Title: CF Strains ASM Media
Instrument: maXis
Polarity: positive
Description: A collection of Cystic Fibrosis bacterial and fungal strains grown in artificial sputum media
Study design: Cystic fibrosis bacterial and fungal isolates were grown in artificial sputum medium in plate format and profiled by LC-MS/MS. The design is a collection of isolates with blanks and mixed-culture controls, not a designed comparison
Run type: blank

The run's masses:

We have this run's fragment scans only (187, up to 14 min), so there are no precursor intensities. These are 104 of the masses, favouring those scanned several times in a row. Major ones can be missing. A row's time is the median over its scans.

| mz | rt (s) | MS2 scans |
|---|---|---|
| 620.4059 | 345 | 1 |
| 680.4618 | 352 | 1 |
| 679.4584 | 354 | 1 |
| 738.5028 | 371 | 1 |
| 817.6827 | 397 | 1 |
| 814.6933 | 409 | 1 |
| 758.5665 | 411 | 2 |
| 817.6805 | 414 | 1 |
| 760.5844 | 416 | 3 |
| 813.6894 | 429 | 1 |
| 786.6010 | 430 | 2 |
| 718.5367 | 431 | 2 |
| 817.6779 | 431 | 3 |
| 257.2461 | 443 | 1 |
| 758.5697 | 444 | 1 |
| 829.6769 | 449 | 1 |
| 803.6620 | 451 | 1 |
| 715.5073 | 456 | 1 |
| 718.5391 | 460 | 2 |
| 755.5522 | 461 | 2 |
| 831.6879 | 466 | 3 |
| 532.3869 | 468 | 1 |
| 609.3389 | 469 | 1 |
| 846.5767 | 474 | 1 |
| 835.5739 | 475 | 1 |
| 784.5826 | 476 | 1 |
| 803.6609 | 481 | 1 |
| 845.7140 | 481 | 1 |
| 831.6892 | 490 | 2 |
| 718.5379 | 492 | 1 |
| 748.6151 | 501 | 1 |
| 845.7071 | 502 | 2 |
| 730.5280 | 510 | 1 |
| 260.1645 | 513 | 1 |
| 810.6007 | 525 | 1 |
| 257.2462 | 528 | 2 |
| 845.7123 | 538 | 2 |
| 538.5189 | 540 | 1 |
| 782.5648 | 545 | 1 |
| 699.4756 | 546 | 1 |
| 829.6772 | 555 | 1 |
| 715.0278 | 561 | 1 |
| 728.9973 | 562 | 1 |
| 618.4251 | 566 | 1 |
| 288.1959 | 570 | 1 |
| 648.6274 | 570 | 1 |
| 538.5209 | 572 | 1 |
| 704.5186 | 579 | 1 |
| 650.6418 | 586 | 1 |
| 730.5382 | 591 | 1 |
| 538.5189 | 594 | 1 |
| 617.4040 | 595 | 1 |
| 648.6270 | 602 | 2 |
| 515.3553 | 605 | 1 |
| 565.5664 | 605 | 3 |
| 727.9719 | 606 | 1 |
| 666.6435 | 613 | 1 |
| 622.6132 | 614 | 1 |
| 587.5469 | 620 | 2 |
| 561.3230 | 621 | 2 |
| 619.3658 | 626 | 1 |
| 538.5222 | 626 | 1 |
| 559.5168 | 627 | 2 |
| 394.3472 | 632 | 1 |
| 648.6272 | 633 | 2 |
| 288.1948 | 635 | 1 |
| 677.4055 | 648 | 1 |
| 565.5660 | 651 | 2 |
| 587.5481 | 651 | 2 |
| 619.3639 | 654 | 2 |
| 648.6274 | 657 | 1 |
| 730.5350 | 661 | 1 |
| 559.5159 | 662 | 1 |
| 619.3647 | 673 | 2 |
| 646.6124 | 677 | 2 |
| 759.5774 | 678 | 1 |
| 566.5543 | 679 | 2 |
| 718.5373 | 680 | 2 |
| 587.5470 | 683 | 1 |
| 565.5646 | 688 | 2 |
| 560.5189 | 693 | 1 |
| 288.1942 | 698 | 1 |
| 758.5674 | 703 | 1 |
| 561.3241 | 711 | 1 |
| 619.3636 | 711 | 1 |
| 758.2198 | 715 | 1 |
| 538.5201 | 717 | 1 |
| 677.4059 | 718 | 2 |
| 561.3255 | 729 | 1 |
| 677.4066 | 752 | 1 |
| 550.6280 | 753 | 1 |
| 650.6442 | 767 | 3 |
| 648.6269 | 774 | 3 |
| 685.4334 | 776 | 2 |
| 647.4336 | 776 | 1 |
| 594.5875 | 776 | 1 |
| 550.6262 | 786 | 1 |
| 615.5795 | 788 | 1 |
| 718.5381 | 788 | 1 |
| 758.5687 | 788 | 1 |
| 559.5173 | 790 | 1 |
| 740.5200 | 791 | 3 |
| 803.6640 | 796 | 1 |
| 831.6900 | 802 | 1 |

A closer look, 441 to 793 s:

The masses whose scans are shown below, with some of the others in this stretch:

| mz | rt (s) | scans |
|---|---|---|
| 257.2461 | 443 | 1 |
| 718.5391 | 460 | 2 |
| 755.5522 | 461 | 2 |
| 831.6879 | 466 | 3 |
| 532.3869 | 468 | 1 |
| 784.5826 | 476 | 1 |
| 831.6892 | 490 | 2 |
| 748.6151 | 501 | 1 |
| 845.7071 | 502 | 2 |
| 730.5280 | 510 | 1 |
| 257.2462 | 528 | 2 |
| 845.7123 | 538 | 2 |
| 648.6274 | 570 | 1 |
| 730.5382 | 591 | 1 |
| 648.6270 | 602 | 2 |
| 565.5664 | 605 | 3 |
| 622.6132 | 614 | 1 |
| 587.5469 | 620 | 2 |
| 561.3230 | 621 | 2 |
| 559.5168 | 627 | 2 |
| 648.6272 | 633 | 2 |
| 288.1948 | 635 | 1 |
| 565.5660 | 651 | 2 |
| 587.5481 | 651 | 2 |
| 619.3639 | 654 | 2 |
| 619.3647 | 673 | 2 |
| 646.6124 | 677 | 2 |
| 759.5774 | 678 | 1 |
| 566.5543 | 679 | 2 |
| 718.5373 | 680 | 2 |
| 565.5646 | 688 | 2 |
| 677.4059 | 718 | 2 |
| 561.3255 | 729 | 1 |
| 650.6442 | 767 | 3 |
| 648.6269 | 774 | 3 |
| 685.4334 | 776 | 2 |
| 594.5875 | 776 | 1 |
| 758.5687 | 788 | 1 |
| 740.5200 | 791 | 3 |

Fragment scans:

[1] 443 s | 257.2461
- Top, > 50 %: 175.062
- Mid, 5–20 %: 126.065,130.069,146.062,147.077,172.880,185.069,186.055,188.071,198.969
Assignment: Likely formula C16H32O2 ([M+H]+, ion C16H33O2+). Some main peaks are unassigned, so the spectrum may be mixed.

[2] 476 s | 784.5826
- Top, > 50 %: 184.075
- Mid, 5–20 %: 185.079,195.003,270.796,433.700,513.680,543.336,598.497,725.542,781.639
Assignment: Likely formula C44H82NO8P ([M+H]+, ion C44H83NO8P+). Class: Glycerophospholipids.
Assigned peaks: 725.542 = C42H78O7P+ (C2H5NO lost); 598.497 = C35H69NO4P+

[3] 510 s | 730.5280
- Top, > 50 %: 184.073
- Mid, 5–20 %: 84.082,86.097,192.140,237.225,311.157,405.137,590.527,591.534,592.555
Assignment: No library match. Formula: undetermined. Small ions: 86.097 C5H12N+, 84.082 C5H10N+.

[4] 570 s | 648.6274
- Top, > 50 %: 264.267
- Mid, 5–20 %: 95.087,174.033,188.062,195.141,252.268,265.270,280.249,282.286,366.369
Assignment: Probably Cer 42:2;O2, C42H81NO3, as [M+H]+.
Assigned peaks: 264.267 = C18H34N+; 252.268 = C17H34N+

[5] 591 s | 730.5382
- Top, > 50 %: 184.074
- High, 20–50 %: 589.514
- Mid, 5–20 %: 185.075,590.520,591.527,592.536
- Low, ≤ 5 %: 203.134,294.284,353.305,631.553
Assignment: Composition C40H77NO8P+; not identified further. Class: Glycerophospholipids.
Assigned peaks: 353.305 = C22H41O3+

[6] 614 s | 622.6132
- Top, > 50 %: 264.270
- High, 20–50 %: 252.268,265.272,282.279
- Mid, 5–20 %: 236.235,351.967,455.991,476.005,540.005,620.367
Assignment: Fragments are those of a ceramide. Mass fits Cer 18:1;O2/22:0, C40H79NO3, as [M+H]+.
Assigned peaks: 282.279 = C18H36NO+; 264.270 = C18H34N+; 252.268 = C17H34N+; 236.235 = C16H30N+

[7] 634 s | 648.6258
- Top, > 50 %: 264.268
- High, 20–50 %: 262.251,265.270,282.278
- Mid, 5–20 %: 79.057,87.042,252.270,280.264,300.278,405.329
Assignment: The fragments point to ceramide: Cer 18:1;O2/24:1, C42H81NO3, [M+H]+.
Assigned peaks: 282.278 = C18H36NO+; 280.264 = C18H34NO+; 264.268 = C18H34N+; 262.251 = C18H32N+; 252.270 = C17H34N+

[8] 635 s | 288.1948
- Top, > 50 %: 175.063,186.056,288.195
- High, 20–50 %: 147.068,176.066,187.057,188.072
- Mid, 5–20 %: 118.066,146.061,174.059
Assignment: Composition C18H26NO2+; not identified further. Class: Quinolines and derivatives.
Assigned peaks: 288.195 = C18H26NO2+ (precursor); 188.072 = C11H10NO2+; 146.061 = C9H8NO+; 118.066 = C8H8N+

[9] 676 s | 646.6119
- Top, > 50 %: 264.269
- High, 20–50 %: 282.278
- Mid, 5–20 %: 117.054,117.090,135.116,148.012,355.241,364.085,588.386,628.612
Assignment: The fragments point to ceramide: Cer 18:1;O2/24:2, C42H79NO3, [M+H]+.
Assigned peaks: 282.278 = C18H36NO+; 264.269 = C18H34N+; 135.116 = C10H15+; 117.090 = C6H13O2+; 117.054 = C5H9O3+

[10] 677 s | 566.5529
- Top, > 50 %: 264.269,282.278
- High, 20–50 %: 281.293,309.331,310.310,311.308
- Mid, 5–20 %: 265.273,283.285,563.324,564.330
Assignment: ceramide; Cer 18:1;O2/18:0; C36H71NO3; [M+H]+.
Assigned peaks: 310.310 = C20H40NO+; 282.278 = C18H36NO+; 264.269 = C18H34N+

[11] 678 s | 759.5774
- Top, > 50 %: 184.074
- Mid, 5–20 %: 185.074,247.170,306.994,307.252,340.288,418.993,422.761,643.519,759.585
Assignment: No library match. Formula: undetermined.

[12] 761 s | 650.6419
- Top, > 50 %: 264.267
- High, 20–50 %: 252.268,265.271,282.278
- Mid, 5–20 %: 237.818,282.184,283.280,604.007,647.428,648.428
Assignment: Cer 18:1;O2/24:0, C42H83NO3, [M+H]+; ceramide by its class-specific fragments.
Assigned peaks: 282.278 = C18H36NO+; 264.267 = C18H34N+; 252.268 = C17H34N+

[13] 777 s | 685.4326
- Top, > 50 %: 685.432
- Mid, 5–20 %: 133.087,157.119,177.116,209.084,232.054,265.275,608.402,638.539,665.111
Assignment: Tentative composition C42H63NaO4P+. This ion alone may not settle the call.

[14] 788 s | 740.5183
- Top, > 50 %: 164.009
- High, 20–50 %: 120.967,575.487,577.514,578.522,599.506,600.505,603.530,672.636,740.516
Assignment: Tentative composition C39H76NNaO8P+. A better scan would help confirm this.
Assigned peaks: 740.516 = C39H76NNaO8P+ (precursor); 603.530 = C37H72NaO4+; 600.505 = C33H72NNaO4P+; 164.009 = C2H8NNaO4P+; 120.967 = C2H2O4P+

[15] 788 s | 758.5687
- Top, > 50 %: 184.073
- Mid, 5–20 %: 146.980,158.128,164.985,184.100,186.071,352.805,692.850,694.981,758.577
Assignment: Probably PC 34:2, C42H80NO8P, as [M+H]+.

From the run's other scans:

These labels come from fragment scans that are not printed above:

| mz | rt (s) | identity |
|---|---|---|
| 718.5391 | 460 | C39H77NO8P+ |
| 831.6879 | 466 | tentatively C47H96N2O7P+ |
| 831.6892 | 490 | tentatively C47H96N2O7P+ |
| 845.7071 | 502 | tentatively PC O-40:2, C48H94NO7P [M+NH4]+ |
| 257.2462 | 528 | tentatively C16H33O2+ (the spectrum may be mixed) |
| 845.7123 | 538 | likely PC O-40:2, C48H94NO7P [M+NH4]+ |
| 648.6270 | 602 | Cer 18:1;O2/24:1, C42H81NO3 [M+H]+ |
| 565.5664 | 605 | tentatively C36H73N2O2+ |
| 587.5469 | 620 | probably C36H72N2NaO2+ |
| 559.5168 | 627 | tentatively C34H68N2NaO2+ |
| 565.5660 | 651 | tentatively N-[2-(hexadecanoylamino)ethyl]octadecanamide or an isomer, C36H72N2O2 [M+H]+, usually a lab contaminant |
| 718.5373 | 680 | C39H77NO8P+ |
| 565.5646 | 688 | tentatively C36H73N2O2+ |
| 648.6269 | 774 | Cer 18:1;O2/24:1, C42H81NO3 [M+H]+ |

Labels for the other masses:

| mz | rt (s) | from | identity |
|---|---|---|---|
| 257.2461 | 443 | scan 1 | probably C16H32O2 [M+H]+ (the spectrum may be mixed) |
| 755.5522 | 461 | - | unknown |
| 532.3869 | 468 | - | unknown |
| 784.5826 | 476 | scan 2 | probably C44H82NO8P [M+H]+ |
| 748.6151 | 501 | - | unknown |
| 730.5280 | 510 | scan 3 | unknown |
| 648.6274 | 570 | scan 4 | likely Cer 42:2;O2, C42H81NO3 [M+H]+ |
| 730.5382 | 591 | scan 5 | C40H77NO8P+ |
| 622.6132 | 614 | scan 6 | Cer 18:1;O2/22:0, C40H79NO3 [M+H]+ |
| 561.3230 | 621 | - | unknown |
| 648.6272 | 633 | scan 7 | Cer 18:1;O2/24:1, C42H81NO3 [M+H]+ |
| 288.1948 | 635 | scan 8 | C18H26NO2+ |
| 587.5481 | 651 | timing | probably [M+Na]+ of the molecule that gives 565.5660 (tentatively N-[2-(hexadecanoylamino)ethyl]octadecanamide or an isomer), usually a lab contaminant |
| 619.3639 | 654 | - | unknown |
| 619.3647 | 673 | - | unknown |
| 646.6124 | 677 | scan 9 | Cer 18:1;O2/24:2, C42H79NO3 [M+H]+ |
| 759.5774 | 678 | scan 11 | unknown |
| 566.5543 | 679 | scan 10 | Cer 18:1;O2/18:0, C36H71NO3 [M+H]+ |
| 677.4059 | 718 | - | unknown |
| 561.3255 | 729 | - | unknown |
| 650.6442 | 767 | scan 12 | Cer 18:1;O2/24:0, C42H83NO3 [M+H]+ |
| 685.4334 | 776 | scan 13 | tentatively C42H63NaO4P+ |
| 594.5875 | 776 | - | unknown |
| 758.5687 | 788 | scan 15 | likely PC 34:2, C42H80NO8P [M+H]+ |
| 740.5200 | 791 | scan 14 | tentatively C39H76NNaO8P+ |

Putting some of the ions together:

- At 651 s, 2 masses probably come from one molecule, tentatively N-[2-(hexadecanoylamino)ethyl]octadecanamide or an isomer (C36H72N2O2), usually a lab contaminant: 565.5660 [M+H]+ and 587.5481 [M+Na]+.